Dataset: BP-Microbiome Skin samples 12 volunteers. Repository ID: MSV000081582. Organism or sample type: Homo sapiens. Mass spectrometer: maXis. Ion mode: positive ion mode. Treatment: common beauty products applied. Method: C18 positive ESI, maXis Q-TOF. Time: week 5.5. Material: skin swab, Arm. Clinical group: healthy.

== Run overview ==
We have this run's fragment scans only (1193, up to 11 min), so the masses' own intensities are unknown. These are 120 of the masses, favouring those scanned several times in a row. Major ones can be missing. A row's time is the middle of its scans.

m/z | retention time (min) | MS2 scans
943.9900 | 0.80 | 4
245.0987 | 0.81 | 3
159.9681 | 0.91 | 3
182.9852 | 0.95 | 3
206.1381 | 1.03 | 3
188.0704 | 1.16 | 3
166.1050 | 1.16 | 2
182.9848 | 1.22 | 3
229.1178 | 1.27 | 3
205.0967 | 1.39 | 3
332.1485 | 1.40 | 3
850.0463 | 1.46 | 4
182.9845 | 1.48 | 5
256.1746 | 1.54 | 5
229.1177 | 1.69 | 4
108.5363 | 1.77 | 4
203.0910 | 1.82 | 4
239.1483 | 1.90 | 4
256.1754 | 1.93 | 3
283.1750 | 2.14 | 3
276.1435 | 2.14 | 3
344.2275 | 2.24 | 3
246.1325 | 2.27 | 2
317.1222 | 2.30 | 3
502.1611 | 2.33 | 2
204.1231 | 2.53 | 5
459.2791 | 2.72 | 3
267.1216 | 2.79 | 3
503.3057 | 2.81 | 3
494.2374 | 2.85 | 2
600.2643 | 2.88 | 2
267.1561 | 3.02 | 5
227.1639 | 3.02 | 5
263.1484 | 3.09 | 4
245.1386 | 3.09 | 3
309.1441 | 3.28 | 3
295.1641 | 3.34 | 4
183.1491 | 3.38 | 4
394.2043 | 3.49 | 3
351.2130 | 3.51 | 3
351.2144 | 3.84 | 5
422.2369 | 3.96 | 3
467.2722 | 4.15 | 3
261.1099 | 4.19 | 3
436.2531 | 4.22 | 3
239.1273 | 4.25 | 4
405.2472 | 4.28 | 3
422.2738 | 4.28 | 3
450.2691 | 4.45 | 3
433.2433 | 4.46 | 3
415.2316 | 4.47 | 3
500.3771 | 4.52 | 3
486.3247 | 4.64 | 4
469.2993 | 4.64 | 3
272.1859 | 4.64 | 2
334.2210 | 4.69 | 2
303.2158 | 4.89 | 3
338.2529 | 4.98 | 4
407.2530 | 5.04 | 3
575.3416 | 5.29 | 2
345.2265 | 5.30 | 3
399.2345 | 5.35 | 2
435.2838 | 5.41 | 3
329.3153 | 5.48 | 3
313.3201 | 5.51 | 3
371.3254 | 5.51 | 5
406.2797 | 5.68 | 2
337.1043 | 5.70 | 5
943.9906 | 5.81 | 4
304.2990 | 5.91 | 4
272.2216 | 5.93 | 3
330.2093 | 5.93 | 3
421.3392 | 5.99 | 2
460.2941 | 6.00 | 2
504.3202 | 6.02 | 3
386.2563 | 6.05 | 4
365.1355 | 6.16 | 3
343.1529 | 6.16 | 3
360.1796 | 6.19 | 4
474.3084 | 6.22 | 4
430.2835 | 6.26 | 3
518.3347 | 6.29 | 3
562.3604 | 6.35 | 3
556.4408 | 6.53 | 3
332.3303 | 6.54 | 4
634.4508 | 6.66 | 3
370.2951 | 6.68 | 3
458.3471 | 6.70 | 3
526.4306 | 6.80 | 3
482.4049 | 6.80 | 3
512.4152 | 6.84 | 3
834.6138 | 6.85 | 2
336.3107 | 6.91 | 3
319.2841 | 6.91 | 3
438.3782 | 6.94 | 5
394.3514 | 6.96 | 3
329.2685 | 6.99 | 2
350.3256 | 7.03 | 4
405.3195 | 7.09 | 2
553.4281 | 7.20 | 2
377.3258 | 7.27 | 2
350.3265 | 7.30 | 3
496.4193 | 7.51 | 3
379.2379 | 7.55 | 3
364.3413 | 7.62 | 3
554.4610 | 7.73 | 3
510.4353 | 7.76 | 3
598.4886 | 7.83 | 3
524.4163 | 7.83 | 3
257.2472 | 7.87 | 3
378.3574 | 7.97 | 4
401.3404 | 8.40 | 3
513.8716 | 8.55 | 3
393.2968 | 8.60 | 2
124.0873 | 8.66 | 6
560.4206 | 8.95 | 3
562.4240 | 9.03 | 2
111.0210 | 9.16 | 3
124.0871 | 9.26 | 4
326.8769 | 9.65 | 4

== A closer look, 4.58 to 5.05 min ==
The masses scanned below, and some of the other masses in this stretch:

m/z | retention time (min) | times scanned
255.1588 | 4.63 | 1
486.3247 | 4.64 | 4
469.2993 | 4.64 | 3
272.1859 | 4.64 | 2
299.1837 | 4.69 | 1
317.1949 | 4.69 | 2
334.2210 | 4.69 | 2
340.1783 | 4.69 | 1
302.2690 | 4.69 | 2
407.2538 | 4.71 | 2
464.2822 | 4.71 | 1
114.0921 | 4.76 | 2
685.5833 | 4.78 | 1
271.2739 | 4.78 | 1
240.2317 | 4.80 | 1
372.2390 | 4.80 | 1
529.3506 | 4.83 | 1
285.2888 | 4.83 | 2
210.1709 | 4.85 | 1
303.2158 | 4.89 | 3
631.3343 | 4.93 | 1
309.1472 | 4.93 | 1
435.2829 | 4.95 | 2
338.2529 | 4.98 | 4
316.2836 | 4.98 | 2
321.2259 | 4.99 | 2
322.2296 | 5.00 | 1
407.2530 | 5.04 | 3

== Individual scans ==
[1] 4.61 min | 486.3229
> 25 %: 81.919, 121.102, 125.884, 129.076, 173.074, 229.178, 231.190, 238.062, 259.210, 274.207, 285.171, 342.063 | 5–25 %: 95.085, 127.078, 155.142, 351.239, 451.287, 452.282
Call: Precursor loses H2O + NH3 to 451.287. Low-mass fragments fit 121.102 C9H13+. No formula scored well. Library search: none.

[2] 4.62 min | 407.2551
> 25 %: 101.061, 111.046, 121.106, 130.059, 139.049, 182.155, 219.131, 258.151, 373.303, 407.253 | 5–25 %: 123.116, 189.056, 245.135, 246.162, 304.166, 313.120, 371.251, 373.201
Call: Low-mass fragments fit 101.061 C5H9O2+. No formula scored well. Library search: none.

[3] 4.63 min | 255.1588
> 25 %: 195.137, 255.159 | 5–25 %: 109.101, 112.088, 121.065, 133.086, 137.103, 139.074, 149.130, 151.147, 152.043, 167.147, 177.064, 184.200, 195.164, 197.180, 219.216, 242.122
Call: Tentative composition C14H23O4+. This scan alone may not settle the call.
Fragment ions:
- 255.159 C14H23O4+ (precursor)
- 195.137 C12H19O2+
- 151.147 C11H19+
- 139.074 C8H11O2+
- 121.065 C8H9O+
- 109.101 C8H13+

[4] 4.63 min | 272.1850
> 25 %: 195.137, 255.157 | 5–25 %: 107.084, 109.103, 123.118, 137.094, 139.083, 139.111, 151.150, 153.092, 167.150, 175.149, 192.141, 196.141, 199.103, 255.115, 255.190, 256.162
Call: Tentative composition C14H26NO4+.
Fragment ions:
- 255.157 C14H23O4+
- 195.137 C12H19O2+
- 175.149 C13H19+
- 153.092 C9H13O2+
- 139.111 C9H15O+
Structure candidates for C14H22O4 [M+NH4]+, most likely first:
- diethyl bicyclo[2.2.2]octane-1,4-dicarboxylate, CCOC(=O)C12CCC(C(=O)OCC)(CC1)CC2 (0.15)
- something else (0.85)

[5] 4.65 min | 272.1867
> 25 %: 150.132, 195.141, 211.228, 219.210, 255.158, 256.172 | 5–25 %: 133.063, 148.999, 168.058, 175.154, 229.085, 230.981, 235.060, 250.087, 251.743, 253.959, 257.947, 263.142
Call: Tentative composition C14H26NO4+. This scan alone may not settle the call. Some main peaks are unassigned, so the spectrum may be mixed.

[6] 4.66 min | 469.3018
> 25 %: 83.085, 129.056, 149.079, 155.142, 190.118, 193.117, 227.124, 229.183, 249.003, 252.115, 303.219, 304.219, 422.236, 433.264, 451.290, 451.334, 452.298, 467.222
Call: Precursor loses H2O to 451.290. Low-mass fragments fit 83.085 C6H11+. No formula scored well. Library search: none.

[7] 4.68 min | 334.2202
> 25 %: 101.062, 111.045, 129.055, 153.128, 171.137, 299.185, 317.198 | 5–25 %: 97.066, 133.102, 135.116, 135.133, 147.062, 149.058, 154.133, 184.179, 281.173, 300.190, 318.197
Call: Precursor loses H2O + NH3 to 299.185. Low-mass fragments fit 133.102 C10H13+, 97.066 C6H9O+. No formula scored well. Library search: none.

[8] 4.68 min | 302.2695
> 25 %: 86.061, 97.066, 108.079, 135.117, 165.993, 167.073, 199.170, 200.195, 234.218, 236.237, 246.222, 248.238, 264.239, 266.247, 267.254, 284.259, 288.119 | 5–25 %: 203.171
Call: Tentative composition C17H36NO3+.

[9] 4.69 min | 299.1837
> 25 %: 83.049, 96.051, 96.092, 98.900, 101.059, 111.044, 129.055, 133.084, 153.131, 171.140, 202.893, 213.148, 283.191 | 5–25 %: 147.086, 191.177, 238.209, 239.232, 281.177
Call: Tentative composition C16H27O5+. Another ion of the same compound would help confirm this.

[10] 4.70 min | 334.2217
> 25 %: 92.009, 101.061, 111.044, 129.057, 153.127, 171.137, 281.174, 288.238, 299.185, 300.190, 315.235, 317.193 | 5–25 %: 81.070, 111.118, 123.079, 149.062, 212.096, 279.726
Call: Tentative composition C16H32NO6+.
Fragment ions:
- 317.193 C16H29O6+
- 299.185 C16H27O5+
- 281.174 C16H25O4+
- 171.137 C10H19O2+
- 153.127 C10H17O+
- 111.118 C8H15+
- 111.044 C6H7O2+
- 81.070 C6H9+

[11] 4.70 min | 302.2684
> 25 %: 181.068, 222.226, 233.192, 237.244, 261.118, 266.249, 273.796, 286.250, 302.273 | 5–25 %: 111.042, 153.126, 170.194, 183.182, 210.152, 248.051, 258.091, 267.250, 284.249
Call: Tentative composition C17H36NO3+. Some main peaks are unassigned, so the spectrum may be mixed.

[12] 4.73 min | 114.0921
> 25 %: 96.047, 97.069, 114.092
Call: Composition C6H12NO+; not identified further. This scan alone may not settle the call.

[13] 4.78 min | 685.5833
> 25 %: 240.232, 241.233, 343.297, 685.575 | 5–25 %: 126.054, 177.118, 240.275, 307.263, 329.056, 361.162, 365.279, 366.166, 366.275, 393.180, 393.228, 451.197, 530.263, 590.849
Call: Composition C38H77N4O6+; not identified further. This scan alone may not settle the call.

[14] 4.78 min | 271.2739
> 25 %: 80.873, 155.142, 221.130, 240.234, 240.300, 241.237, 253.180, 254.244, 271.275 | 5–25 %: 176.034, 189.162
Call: Tentative composition C16H35N2O+. This scan alone may not settle the call.

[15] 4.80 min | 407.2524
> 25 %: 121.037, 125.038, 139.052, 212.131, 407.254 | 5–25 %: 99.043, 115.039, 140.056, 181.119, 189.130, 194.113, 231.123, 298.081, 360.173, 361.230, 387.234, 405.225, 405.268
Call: Low-mass fragments fit 115.039 C5H7O3+. No formula scored well. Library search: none.

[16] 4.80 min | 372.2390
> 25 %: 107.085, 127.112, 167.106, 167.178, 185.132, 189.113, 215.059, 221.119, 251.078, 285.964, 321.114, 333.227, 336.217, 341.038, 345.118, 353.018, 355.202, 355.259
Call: Tentative composition C19H34NO6+. The call may need more than this one scan.

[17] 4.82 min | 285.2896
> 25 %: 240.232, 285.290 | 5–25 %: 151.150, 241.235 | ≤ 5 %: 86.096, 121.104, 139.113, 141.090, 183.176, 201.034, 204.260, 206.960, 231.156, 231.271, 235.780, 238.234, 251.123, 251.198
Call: Tentative composition C17H37N2O+.
Fragment ions:
- 285.290 C17H37N2O+ (precursor)
- 240.232 C15H30NO+
- 86.096 C5H12N+
Structure candidates for C17H36N2O [M+H]+, most likely first:
- N-[2-(dimethylamino)ethyl]tridecanamide, CCCCCCCCCCCCC(=O)NCCN(C)C (0.13)
- N-[3-(Dimethylamino)propyl]dodecanamide, CCCCCCCCCCCC(=O)NCCCN(C)C (0.08)
- N-[3-(ethylamino)propyl]dodecanamide, CCCCCCCCCCCC(=O)NCCCNCC (0.05)
- something else (0.74)

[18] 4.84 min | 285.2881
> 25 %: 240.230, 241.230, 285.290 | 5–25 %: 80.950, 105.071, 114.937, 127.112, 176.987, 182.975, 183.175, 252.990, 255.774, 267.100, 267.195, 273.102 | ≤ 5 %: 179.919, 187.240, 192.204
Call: Likely formula C17H36N2O ([M+H]+, ion C17H37N2O+). This scan alone may not settle the call.
Fragment ions:
- 285.290 C17H37N2O+ (precursor)
- 240.230 C15H30NO+
- 183.175 C12H23O+
- 127.112 C8H15O+
- 105.071 C8H9+
Structure candidates for C17H36N2O [M+H]+, most likely first:
- N-[3-(Dimethylamino)propyl]dodecanamide, CCCCCCCCCCCC(=O)NCCCN(C)C (0.11)
- something else (0.89)

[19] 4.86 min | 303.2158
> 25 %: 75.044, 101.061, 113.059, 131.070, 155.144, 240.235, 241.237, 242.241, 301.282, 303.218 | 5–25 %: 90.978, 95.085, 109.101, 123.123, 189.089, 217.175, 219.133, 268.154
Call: Tentative composition C16H31O5+. This scan alone may not settle the call.

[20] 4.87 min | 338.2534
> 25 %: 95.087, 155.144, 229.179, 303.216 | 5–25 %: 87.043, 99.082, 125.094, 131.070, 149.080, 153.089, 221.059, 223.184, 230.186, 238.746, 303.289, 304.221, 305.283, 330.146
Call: Likely formula C16H32O6 ([M+NH4]+, ion C16H36NO6+). Likely class: Glycerolipids. This scan alone may not settle the call.
Fragment ions:
- 303.216 C16H31O5+
- 229.179 C13H25O3+
- 155.144 C10H19O+
- 149.080 C6H13O4+
- 131.070 C6H11O3+
- 95.087 C7H11+
- 87.043 C4H7O2+
Structure candidates for C16H32O6 [M+NH4]+, most likely first:
- [3-(2,3-dihydroxypropoxy)-2-hydroxypropyl] decanoate, CCCCCCCCCC(=O)OCC(O)COCC(O)CO (0.47)
- [2-(2,3-dihydroxypropoxy)-3-hydroxypropyl] decanoate, CCCCCCCCCC(=O)OCC(CO)OCC(O)CO (0.04)
- something else (0.49)

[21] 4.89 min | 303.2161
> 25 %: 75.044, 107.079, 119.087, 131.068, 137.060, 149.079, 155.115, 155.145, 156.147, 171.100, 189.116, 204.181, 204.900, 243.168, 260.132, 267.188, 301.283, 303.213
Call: Tentative composition C16H31O5+. This scan alone may not settle the call. Some main peaks are unassigned, so the spectrum may be mixed.

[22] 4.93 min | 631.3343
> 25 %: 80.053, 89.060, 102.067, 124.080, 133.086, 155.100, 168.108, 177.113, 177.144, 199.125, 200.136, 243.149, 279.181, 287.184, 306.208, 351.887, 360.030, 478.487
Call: Low-mass fragments fit 89.060 C4H9O2+. Possible markers: 89.060 (polyethylene glycol unit). No formula scored well. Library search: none.

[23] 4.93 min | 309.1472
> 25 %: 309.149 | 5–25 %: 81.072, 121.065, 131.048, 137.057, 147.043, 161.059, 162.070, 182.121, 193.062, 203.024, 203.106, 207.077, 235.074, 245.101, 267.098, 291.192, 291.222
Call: Tentative composition C20H21O3+. This scan alone may not settle the call.

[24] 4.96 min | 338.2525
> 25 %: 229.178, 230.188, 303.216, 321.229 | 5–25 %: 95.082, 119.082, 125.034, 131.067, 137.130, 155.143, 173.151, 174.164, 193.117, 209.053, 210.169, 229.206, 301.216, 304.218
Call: Likely formula C16H32O6 ([M+NH4]+, ion C16H36NO6+). Likely class: Glycerolipids. This scan alone may not settle the call.
Fragment ions:
- 321.229 C16H33O6+
- 303.216 C16H31O5+
- 229.178 C13H25O3+
- 155.143 C10H19O+
Structure candidates for C16H32O6 [M+NH4]+, most likely first:
- [3-(2,3-dihydroxypropoxy)-2-hydroxypropyl] decanoate, CCCCCCCCCC(=O)OCC(O)COCC(O)CO (0.47)
- [2-(2,3-dihydroxypropoxy)-3-hydroxypropyl] decanoate, CCCCCCCCCC(=O)OCC(CO)OCC(O)CO (0.04)
- something else (0.49)

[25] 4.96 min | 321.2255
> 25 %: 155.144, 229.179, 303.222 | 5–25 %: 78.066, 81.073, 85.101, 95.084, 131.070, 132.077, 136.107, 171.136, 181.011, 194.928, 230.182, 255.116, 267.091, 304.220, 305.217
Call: Elutes with scan 20, and together they fit one molecule, C16H32O6, as [M+NH4]+ there and [M+H]+ here. That would make the ion C16H33O6+.
Fragment ions:
- 229.179 C13H25O3+
- 171.136 C10H19O2+
- 155.144 C10H19O+
- 131.070 C6H11O3+
- 95.084 C7H11+
- 85.101 C6H13+
Structure candidates for C16H32O6 [M+H]+, most likely first:
- [3-(2,3-dihydroxypropoxy)-2-hydroxypropyl] decanoate, CCCCCCCCCC(=O)OCC(O)COCC(O)CO (0.41)
- [2-(2,3-dihydroxypropoxy)-3-hydroxypropyl] decanoate, CCCCCCCCCC(=O)OCC(CO)OCC(O)CO (0.05)
- something else (0.54)

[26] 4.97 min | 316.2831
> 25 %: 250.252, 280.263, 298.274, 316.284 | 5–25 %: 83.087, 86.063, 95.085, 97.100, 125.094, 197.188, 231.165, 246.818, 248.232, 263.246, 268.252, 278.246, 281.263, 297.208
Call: Tentative composition C18H38NO3+.
Fragment ions:
- 316.284 C18H38NO3+ (precursor)
- 298.274 C18H36NO2+
- 280.263 C18H34NO+
- 250.252 C17H32N+
- 97.100 C7H13+
- 95.085 C7H11+

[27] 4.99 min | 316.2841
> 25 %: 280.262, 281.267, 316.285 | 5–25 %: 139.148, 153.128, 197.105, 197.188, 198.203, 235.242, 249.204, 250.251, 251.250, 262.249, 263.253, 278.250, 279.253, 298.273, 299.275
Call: Tentative composition C18H38NO3+.
Fragment ions:
- 316.285 C18H38NO3+ (precursor)
- 298.273 C18H36NO2+
- 280.262 C18H34NO+
- 250.251 C17H32N+
- 235.242 C17H31+
- 153.128 C10H17O+
- 139.148 C10H19+

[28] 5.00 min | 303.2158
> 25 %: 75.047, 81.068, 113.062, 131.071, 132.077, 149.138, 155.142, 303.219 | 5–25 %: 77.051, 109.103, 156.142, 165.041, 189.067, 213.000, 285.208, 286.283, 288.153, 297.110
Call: Tentative composition C16H31O5+. Some main peaks are unassigned, so the spectrum may be mixed.

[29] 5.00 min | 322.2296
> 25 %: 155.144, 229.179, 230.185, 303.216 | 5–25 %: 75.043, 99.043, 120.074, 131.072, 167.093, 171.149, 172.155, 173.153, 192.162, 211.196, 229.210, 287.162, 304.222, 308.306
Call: Low-mass fragments fit 75.043 C3H7O2+. No formula scored well. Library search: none.

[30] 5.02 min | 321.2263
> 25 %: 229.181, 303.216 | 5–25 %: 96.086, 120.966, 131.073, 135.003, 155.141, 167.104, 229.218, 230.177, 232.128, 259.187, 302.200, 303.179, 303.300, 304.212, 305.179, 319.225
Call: Appears at about the same time as scan 20, and the two masses fit one molecule, C16H32O6, as [M+NH4]+ there and [M+H]+ here. The ion is then C16H33O6+.

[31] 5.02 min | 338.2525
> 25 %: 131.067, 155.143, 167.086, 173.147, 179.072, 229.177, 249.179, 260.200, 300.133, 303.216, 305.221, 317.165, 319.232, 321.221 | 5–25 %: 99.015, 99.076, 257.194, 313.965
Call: Composition C16H36NO6+; not identified further. This scan alone may not settle the call. Some main peaks are unassigned, so the spectrum may be mixed.

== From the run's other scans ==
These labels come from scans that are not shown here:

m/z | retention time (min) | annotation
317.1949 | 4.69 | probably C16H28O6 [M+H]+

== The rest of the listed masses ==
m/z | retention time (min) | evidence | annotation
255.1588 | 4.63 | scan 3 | tentatively C14H23O4+
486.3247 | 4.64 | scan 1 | unlabelled
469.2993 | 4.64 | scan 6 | unlabelled
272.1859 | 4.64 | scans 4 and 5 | tentatively C14H26NO4+
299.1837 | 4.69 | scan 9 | tentatively C16H27O5+
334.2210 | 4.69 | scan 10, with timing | probably [M+NH4]+ of the molecule that gives 317.1949 (C16H28O6)
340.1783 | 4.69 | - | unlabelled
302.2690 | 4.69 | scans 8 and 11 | tentatively C17H36NO3+
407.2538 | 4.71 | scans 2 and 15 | unlabelled
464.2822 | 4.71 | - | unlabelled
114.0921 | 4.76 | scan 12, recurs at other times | probably C6H12NO+ (perhaps background, or a peak's tail)
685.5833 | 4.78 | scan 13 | probably C38H77N4O6+
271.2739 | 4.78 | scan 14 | tentatively C16H35N2O+
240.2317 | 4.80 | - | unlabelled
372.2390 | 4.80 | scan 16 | tentatively C19H34NO6+
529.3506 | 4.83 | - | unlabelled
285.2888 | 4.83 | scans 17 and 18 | probably C17H36N2O [M+H]+
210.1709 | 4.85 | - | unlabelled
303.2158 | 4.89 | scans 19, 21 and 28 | tentatively C16H31O5+
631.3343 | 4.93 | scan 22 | unlabelled
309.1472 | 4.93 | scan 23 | tentatively C20H21O3+
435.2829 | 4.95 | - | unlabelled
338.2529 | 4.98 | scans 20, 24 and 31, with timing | probably [M+NH4]+ of the molecule that gives 321.2259 (C16H32O6)
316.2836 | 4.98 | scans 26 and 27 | tentatively C18H38NO3+
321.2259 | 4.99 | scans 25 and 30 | probably C16H32O6 [M+H]+
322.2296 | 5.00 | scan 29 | unlabelled
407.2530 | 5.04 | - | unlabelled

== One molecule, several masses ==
- At 4.69 min, 2 masses probably come from one molecule, C16H28O6: 317.1949 [M+H]+ and 334.2210 [M+NH4]+.
- At 4.99 min, 2 masses probably come from one molecule, C16H32O6: 321.2259 [M+H]+ and 338.2529 [M+NH4]+.